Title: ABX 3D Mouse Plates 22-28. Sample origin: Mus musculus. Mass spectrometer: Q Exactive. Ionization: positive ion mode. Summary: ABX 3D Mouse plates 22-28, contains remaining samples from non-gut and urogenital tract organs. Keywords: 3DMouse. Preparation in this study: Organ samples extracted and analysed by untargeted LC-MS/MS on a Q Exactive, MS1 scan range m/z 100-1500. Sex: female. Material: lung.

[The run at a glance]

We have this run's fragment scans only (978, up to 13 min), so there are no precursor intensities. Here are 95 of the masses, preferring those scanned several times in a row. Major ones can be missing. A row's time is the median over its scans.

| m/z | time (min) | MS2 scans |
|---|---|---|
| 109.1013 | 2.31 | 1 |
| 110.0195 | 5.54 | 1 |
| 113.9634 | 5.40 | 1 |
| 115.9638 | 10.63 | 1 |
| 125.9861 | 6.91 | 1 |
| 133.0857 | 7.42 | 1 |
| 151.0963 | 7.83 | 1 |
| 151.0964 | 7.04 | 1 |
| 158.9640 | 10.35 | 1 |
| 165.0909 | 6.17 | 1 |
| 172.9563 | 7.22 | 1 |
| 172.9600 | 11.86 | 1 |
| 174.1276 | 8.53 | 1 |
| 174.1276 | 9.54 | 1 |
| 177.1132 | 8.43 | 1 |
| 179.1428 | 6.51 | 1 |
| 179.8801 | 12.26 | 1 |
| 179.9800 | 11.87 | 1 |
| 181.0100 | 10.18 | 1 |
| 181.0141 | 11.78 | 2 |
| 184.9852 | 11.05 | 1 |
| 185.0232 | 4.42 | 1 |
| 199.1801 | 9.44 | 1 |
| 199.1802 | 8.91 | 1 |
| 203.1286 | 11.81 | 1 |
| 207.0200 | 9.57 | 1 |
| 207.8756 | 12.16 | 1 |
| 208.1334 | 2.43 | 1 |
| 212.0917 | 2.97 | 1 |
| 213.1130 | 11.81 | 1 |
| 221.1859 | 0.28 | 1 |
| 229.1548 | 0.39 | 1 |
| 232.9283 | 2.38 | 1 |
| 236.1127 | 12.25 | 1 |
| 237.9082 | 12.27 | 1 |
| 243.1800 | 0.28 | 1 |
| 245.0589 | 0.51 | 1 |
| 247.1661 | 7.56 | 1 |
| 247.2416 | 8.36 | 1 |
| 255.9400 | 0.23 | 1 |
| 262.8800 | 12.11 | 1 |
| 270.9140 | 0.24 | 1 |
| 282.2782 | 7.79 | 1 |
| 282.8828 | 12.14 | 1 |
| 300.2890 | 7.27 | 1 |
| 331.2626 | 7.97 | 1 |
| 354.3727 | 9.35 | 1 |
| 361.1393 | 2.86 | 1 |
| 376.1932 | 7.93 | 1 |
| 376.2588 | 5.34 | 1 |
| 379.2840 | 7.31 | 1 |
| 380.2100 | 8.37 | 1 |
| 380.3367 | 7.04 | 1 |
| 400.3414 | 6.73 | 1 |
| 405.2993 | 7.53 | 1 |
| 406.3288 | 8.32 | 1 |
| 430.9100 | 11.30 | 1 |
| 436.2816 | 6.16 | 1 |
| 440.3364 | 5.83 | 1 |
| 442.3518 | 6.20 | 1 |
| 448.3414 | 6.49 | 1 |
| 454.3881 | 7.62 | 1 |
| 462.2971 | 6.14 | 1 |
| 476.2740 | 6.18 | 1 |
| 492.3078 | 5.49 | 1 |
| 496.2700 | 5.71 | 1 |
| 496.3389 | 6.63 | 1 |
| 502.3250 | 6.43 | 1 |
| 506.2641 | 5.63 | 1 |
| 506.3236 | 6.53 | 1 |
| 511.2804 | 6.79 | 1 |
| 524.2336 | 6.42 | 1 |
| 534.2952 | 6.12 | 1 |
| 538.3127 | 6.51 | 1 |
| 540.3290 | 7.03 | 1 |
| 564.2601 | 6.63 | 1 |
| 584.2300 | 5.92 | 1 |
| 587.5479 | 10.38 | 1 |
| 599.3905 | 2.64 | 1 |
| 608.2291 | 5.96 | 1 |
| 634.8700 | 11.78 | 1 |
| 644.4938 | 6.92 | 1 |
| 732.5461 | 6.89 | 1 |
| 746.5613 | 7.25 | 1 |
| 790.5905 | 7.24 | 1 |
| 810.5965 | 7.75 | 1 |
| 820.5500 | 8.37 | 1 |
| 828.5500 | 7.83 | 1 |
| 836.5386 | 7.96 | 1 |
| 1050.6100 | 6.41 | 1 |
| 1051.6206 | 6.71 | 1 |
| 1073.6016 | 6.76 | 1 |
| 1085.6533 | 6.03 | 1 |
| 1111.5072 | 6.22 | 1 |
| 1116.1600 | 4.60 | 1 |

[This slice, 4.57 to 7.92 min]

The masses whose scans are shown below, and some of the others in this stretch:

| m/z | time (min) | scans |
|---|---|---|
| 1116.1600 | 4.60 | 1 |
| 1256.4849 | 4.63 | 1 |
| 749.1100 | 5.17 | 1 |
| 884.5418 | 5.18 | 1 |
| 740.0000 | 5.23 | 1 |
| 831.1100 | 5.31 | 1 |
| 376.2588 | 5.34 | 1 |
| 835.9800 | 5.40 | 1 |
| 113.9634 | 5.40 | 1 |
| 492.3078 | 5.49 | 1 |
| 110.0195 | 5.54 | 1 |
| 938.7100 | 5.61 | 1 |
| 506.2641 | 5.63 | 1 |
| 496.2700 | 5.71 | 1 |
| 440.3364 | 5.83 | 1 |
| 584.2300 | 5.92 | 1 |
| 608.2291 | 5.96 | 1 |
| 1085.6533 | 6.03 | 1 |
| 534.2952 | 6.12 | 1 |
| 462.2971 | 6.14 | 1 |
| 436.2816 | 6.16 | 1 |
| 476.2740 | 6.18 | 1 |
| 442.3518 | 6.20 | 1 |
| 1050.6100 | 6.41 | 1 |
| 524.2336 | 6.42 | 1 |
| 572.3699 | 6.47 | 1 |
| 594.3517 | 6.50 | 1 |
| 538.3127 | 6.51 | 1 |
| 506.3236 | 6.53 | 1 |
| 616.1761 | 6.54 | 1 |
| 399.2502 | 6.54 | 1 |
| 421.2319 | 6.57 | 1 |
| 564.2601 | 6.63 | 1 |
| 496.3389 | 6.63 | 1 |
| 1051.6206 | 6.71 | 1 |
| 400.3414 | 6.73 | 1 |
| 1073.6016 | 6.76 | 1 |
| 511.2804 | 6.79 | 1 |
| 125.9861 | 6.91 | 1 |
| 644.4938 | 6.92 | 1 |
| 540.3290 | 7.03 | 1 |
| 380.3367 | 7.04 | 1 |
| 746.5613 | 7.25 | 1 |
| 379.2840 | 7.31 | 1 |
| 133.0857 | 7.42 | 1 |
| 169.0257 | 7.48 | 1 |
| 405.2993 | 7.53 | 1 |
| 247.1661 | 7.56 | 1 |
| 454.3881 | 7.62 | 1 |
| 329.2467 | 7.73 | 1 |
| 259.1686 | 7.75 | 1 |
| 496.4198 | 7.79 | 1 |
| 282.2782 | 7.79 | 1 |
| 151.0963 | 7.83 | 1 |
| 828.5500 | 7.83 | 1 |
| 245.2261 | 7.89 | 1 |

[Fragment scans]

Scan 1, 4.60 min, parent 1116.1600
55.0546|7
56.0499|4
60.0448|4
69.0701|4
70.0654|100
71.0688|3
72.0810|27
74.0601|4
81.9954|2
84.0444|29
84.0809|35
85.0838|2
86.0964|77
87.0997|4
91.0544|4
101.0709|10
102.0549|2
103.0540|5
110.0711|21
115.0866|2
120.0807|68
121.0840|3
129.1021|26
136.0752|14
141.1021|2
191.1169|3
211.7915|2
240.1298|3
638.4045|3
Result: Fragments with one fitting formula: 129.1021 C6H13N2O+, 120.0807 C8H10N+, 110.0711 C5H8N3+, 101.0709 C4H9N2O+, 86.0964 C5H12N+, 84.0809 C5H10N+, 84.0444 C4H6NO+, 72.0810 C4H10N+, 70.0654 C4H8N+, 55.0546 C4H7+. Formula: undetermined. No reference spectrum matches.

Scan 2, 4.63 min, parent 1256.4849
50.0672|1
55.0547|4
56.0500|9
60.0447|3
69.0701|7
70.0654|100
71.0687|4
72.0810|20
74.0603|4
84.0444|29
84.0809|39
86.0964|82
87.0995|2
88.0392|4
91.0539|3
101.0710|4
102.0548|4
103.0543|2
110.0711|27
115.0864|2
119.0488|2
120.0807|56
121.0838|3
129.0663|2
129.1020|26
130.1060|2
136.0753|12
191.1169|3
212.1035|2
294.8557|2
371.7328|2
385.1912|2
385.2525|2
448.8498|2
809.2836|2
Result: Fragments with one fitting formula: 129.1020 C6H13N2O+, 120.0807 C8H10N+, 110.0711 C5H8N3+, 86.0964 C5H12N+, 84.0809 C5H10N+, 84.0444 C4H6NO+, 72.0810 C4H10N+, 70.0654 C4H8N+, 69.0701 C5H9+, 56.0500 C3H6N+. Formula: undetermined. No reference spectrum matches.

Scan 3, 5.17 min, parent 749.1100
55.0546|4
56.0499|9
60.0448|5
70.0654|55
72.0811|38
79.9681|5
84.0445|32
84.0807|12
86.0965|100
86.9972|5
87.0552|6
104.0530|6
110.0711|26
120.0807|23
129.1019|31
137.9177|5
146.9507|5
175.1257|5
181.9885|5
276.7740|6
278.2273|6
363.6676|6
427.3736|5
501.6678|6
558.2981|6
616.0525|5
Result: Fragments with one fitting formula: 120.0807 C8H10N+, 110.0711 C5H8N3+, 87.0552 C3H7N2O+, 86.0965 C5H12N+, 84.0807 C5H10N+, 84.0445 C4H6NO+, 72.0811 C4H10N+, 70.0654 C4H8N+, 60.0448 C2H6NO+, 56.0499 C3H6N+. Formula: undetermined. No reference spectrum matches.

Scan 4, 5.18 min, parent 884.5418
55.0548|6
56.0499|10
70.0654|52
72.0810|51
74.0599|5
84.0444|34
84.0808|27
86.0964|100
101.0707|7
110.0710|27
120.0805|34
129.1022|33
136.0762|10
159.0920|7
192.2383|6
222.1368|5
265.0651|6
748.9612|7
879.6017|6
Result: Fragments with one fitting formula: 159.0920 C10H11N2+, 136.0762 C8H10NO+, 129.1022 C6H13N2O+, 120.0805 C8H10N+, 110.0710 C5H8N3+, 101.0707 C4H9N2O+, 86.0964 C5H12N+, 84.0808 C5H10N+, 84.0444 C4H6NO+, 74.0599 C3H8NO+, 72.0810 C4H10N+, 70.0654 C4H8N+, 56.0499 C3H6N+, 55.0548 C4H7+. Formula: undetermined. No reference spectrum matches.

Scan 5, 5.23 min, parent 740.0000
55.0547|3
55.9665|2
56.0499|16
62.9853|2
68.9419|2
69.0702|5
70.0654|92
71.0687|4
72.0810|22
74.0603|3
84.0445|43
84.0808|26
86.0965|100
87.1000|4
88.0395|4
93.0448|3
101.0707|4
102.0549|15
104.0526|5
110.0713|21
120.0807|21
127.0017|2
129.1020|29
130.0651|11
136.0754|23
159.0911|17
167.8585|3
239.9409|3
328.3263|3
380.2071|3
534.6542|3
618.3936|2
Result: Fragments with one fitting formula: 159.0911 C10H11N2+, 130.0651 C9H8N+, 129.1020 C6H13N2O+, 120.0807 C8H10N+, 110.0713 C5H8N3+, 102.0549 C4H8NO2+, 86.0965 C5H12N+, 84.0808 C5H10N+, 84.0445 C4H6NO+, 72.0810 C4H10N+, 70.0654 C4H8N+, 56.0499 C3H6N+. Formula: undetermined. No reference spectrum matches.

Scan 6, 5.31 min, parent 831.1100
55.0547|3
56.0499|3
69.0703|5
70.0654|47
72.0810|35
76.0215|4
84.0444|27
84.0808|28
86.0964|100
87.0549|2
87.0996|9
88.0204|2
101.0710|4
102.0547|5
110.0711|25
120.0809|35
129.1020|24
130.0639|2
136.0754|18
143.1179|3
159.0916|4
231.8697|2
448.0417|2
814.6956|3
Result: Fragments with one fitting formula: 136.0754 C8H10NO+, 129.1020 C6H13N2O+, 120.0809 C8H10N+, 110.0711 C5H8N3+, 86.0964 C5H12N+, 84.0808 C5H10N+, 84.0444 C4H6NO+, 72.0810 C4H10N+, 70.0654 C4H8N+. Formula: undetermined. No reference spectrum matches.

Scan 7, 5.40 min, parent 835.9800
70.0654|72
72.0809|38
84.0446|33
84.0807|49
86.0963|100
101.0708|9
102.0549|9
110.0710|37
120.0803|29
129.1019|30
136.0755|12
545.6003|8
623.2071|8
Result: Fragments with one fitting formula: 136.0755 C8H10NO+, 120.0803 C8H10N+, 110.0710 C5H8N3+, 102.0549 C4H8NO2+, 101.0708 C4H9N2O+, 86.0963 C5H12N+, 84.0807 C5H10N+, 84.0446 C4H6NO+, 72.0809 C4H10N+, 70.0654 C4H8N+. Formula: undetermined. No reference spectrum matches.

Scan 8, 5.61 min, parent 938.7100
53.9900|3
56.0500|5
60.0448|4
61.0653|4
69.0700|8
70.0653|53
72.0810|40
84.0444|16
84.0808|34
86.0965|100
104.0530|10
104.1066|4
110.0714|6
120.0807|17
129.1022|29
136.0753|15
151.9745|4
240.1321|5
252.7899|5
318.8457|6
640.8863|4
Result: Fragments with one fitting formula: 129.1022 C6H13N2O+, 120.0807 C8H10N+, 110.0714 C5H8N3+, 86.0965 C5H12N+, 84.0808 C5H10N+, 84.0444 C4H6NO+, 72.0810 C4H10N+, 70.0653 C4H8N+, 69.0700 C5H9+. Formula: undetermined. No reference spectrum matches.

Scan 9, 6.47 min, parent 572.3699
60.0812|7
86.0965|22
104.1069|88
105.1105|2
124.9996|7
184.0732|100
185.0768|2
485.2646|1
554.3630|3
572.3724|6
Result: Level 3: LPC 22:4 | C30H54NO7P | [M+H]+.
Peak formulas, by exact mass:
572.3724 = precursor
184.0732 = C5H15NO4P+
124.9996 = C2H6O4P+
104.1069 = C5H14NO+
86.0965 = C5H12N+
60.0812 = C3H10N+

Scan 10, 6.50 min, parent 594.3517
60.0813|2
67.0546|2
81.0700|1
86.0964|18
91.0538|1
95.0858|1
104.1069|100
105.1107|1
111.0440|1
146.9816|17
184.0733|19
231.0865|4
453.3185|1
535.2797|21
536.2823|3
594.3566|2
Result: Appears at about the same time as scan 9, and the two masses fit one molecule, C30H54NO7P, as [M+H]+ there and [M+Na]+ here. A weak lead: LPC 22:4, C30H54NO7P, [M+Na]+. (p = 0.62).
Peak formulas, by exact mass:
594.3566 = precursor
535.2797 = C27H45NaO7P+ (C3H9N lost)
146.9816 = C2H5NaO4P+
104.1069 = C5H14NO+
86.0964 = C5H12N+

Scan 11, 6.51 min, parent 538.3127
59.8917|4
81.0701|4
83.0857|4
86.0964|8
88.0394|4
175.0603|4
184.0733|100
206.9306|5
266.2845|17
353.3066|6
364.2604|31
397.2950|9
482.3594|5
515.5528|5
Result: Best ion formula, uncertain: C25H49NO9P+. (p = 0.61). Likely class: Glycerophospholipids.
Peak formulas, by exact mass:
397.2950 = C23H41O5+
364.2604 = C18H39NO4P+
266.2845 = C18H36N+
184.0733 = C5H15NO4P+
175.0603 = C7H11O5+
86.0964 = C5H12N+
83.0857 = C6H11+
81.0701 = C6H9+

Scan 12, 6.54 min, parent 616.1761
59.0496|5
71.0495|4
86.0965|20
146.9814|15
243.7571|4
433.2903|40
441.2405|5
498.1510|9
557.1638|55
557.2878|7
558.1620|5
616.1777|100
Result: Fragments with one fitting formula: 86.0965 C5H12N+, 71.0495 C4H7O+, 59.0496 C3H7O+. Formula: undetermined. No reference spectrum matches.

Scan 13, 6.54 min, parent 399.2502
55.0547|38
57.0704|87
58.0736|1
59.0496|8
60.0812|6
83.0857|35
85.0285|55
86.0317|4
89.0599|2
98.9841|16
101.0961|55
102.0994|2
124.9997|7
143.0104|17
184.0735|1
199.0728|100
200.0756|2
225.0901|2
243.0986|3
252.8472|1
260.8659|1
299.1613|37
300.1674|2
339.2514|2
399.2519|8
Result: C18H39O7P, seen as [M+H]+; assigned to Tri(butoxyethyl)phosphate, CCCCOCCOP(=O)(OCCOCCCC)OCCOCCCC. (p = 0.96). Likely class: Organic phosphoric acids and derivatives.
Chance of each structure for C18H39O7P [M+H]+:
0.96 Tri(butoxyethyl)phosphate, CCCCOCCOP(=O)(OCCOCCCC)OCCOCCCC
0.04 none of these
Peak formulas, by exact mass:
399.2519 = precursor
299.1613 = C12H28O6P+ from *OP(=O)(OCCOCCCC)OCCOCCCC
199.0728 = C6H16O5P+
143.0104 = C2H8O5P+
124.9997 = C2H6O4P+
101.0961 = C6H13O+ from *CCOCCCC
98.9841 = H4O4P+
85.0285 = C4H5O2+
83.0857 = C6H11+
59.0496 = C3H7O+
57.0704 = C4H9+ from *CCCC
55.0547 = C4H7+

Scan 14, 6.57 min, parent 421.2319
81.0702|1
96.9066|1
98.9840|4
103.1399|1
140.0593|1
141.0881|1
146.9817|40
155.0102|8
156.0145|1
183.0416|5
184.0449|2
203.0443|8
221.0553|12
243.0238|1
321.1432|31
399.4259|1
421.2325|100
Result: Comes out with scan 13, and together they fit one molecule, C18H39O7P, as [M+H]+ there and [M+Na]+ here. [M+Na]+, C18H39O7P, CCCCOCCOP(=O)(OCCOCCCC)OCCOCCCC, Tri(butoxyethyl)phosphate [level 2]. Compound class: Organic phosphoric acids and derivatives.
Peak formulas, by exact mass:
421.2325 = precursor
321.1432 = C12H27NaO6P+
221.0553 = C6H15NaO5P+
203.0443 = C6H13NaO4P+
146.9817 = C2H5NaO4P+
141.0881 = C6H14NaO2+

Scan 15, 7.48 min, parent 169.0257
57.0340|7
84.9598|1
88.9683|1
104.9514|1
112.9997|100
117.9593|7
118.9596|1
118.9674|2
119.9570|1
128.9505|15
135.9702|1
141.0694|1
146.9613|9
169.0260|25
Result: Likely formula C4H9O5P ([M+H]+, ion C4H10O5P+). (p = 0.91). Likely class: Organic phosphoric acids and derivatives.
Chance of each structure for C4H9O5P [M+H]+:
0.13 methyl oxiran-2-ylmethyl hydrogen phosphate, COP(=O)(O)OCC1CO1
0.03 COP1(=O)OCC(O)CO1
0.84 none of these
Peak formulas, by exact mass:
169.0260 = precursor
112.9997 = CH6O4P+ (C3H4O lost)
57.0340 = C3H5O+

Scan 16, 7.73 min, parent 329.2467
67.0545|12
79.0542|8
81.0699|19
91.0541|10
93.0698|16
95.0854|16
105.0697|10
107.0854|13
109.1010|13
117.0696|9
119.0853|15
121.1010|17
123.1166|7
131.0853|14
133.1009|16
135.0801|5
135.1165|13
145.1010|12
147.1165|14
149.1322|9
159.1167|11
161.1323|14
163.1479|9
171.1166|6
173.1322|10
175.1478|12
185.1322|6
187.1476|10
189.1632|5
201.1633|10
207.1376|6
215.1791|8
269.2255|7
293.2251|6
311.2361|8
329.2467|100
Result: Ion formula C22H33O2+; adduct and structure open. (p = 1.00). Likely class: Fatty Acyls.
Peak formulas, by exact mass:
329.2467 = precursor
311.2361 = C22H31O+ (H2O lost)
293.2251 = C22H29+ (2 H2O lost)
269.2255 = C20H29+ (C2H4O2 lost)
215.1791 = C16H23+
207.1376 = C13H19O2+
201.1633 = C15H21+
189.1632 = C14H21+
187.1476 = C14H19+
185.1322 = C14H17+
175.1478 = C13H19+
173.1322 = C13H17+
171.1166 = C13H15+
163.1479 = C12H19+
161.1323 = C12H17+
159.1167 = C12H15+
149.1322 = C11H17+
147.1165 = C11H15+
145.1010 = C11H13+
135.1165 = C10H15+
135.0801 = C9H11O+
133.1009 = C10H13+
131.0853 = C10H11+
123.1166 = C9H15+
121.1010 = C9H13+
119.0853 = C9H11+
117.0696 = C9H9+
109.1010 = C8H13+
107.0854 = C8H11+
105.0697 = C8H9+
95.0854 = C7H11+
93.0698 = C7H9+
91.0541 = C7H7+
81.0699 = C6H9+
79.0542 = C6H7+
67.0545 = C5H7+

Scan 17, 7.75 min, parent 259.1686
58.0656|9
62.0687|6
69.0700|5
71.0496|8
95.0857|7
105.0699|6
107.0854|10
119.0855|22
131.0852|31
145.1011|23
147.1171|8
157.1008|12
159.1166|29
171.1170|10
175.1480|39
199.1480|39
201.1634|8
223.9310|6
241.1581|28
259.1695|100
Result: Ion formula C17H23O2+; adduct and structure open. (p = 0.98).
Peak formulas, by exact mass:
259.1695 = precursor
241.1581 = C17H21O+ (H2O lost)
201.1634 = C15H21+ (C2H2O2 lost)
199.1480 = C15H19+ (C2H4O2 lost)
175.1480 = C13H19+ (C4H4O2 lost)
171.1170 = C13H15+ (C4H8O2 lost)
159.1166 = C12H15+
157.1008 = C12H13+
147.1171 = C11H15+
145.1011 = C11H13+
131.0852 = C10H11+
119.0855 = C9H11+
107.0854 = C8H11+
105.0699 = C8H9+
95.0857 = C7H11+
71.0496 = C4H7O+
69.0700 = C5H9+

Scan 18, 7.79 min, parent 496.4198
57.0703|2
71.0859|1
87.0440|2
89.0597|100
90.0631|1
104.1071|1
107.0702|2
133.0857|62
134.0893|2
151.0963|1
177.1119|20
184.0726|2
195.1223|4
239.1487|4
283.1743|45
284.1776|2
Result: Likely formula C26H54O7 ([M+NH4]+, ion C26H58NO7+). (p = 0.92). Likely class: Organooxygen compounds.
Peak formulas, by exact mass:
283.1743 = C12H27O7+

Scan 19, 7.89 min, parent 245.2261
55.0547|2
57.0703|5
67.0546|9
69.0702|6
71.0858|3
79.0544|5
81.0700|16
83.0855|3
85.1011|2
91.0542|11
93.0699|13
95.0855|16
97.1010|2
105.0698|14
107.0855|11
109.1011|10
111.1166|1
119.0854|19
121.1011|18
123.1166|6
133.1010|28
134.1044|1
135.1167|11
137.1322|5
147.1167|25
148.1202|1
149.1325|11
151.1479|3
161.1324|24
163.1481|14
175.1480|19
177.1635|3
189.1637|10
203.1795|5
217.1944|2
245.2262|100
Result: Ion formula C18H29+; adduct and structure open. (p = 1.00).
Peak formulas, by exact mass:
245.2262 = precursor
217.1944 = C16H25+ (C2H4 lost)
203.1795 = C15H23+ (C3H6 lost)
189.1637 = C14H21+ (C4H8 lost)
177.1635 = C13H21+ (C5H8 lost)
175.1480 = C13H19+ (C5H10 lost)
163.1481 = C12H19+ (C6H10 lost)
161.1324 = C12H17+ (C6H12 lost)
151.1479 = C11H19+ (C7H10 lost)
149.1325 = C11H17+ (C7H12 lost)
147.1167 = C11H15+ (C7H14 lost)
137.1322 = C10H17+
135.1167 = C10H15+
133.1010 = C10H13+
123.1166 = C9H15+
121.1011 = C9H13+
119.0854 = C9H11+
109.1011 = C8H13+
107.0855 = C8H11+
105.0698 = C8H9+
97.1010 = C7H13+
95.0855 = C7H11+
93.0699 = C7H9+
91.0542 = C7H7+
85.1011 = C6H13+
83.0855 = C6H11+
81.0700 = C6H9+
79.0544 = C6H7+
71.0858 = C5H11+
69.0702 = C5H9+
67.0546 = C5H7+
57.0703 = C4H9+
55.0547 = C4H7+

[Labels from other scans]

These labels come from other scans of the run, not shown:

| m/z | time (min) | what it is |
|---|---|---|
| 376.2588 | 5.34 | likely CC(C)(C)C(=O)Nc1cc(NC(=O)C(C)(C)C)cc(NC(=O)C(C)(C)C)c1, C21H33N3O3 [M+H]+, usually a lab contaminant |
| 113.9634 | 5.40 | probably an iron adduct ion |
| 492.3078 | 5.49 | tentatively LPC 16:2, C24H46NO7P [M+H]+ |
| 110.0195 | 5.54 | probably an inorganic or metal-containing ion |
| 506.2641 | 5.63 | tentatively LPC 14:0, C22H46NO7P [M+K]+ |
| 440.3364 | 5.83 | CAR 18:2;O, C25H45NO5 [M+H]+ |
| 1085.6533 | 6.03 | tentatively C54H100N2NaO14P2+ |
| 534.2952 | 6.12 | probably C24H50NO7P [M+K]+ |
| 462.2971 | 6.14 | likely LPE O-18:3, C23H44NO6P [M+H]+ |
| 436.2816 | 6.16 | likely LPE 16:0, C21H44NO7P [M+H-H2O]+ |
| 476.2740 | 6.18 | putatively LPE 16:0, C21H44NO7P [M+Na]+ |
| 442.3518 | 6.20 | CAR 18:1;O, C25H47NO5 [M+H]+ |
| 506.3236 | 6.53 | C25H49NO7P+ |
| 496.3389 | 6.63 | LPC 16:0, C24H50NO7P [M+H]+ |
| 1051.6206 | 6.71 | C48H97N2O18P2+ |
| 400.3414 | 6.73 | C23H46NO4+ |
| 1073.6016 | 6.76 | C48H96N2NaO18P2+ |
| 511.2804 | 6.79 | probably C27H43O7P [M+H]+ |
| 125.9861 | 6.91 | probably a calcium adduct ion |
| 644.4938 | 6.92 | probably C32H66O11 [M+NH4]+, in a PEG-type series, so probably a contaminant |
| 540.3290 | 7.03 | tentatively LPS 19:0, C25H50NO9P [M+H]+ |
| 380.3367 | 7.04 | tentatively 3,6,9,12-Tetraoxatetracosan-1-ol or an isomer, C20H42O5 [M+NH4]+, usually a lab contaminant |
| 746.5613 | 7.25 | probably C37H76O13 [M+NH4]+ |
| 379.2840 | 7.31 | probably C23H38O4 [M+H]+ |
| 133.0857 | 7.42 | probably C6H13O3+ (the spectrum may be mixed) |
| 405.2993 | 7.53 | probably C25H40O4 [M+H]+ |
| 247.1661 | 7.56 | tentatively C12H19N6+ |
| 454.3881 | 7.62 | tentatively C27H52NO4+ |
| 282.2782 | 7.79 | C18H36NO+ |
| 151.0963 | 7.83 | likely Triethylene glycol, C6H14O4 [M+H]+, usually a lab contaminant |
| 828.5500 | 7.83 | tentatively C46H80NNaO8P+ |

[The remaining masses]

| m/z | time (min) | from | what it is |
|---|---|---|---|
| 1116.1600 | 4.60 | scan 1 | no label |
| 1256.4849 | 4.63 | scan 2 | no label |
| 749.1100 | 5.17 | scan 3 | no label |
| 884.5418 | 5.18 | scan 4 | no label |
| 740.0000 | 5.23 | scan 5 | no label |
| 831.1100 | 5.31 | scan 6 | no label |
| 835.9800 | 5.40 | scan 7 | no label |
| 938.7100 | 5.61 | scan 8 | no label |
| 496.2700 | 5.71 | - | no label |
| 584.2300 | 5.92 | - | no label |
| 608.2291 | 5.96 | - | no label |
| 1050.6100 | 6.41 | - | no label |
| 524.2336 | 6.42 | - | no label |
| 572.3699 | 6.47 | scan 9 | LPC 22:4, C30H54NO7P [M+H]+ |
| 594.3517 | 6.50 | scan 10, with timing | probably [M+Na]+ of the molecule that gives 572.3699 (LPC 22:4) |
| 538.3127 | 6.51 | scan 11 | tentatively C25H49NO9P+ |
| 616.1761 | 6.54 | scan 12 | no label |
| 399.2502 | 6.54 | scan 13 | Tri(butoxyethyl)phosphate, C18H39O7P [M+H]+, usually a lab contaminant |
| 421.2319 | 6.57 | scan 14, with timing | probably [M+Na]+ of the molecule that gives 399.2502 (Tri(butoxyethyl)phosphate), usually a lab contaminant |
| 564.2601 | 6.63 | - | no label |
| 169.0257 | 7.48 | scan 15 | probably C4H9O5P [M+H]+ |
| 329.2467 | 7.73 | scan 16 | C22H33O2+ |
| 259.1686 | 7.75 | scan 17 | C17H23O2+ |
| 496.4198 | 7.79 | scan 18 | probably C26H54O7 [M+NH4]+, in a PEG-type series, so probably a contaminant |
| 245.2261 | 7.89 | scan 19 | C18H29+ |

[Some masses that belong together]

- At 6.47 min, 2 masses probably come from one molecule, LPC 22:4 (C30H54NO7P): 572.3699 [M+H]+ and 594.3517 [M+Na]+.
- At 6.54 min, 2 masses probably come from one molecule, Tri(butoxyethyl)phosphate (C18H39O7P), usually a lab contaminant: 399.2502 [M+H]+ and 421.2319 [M+Na]+.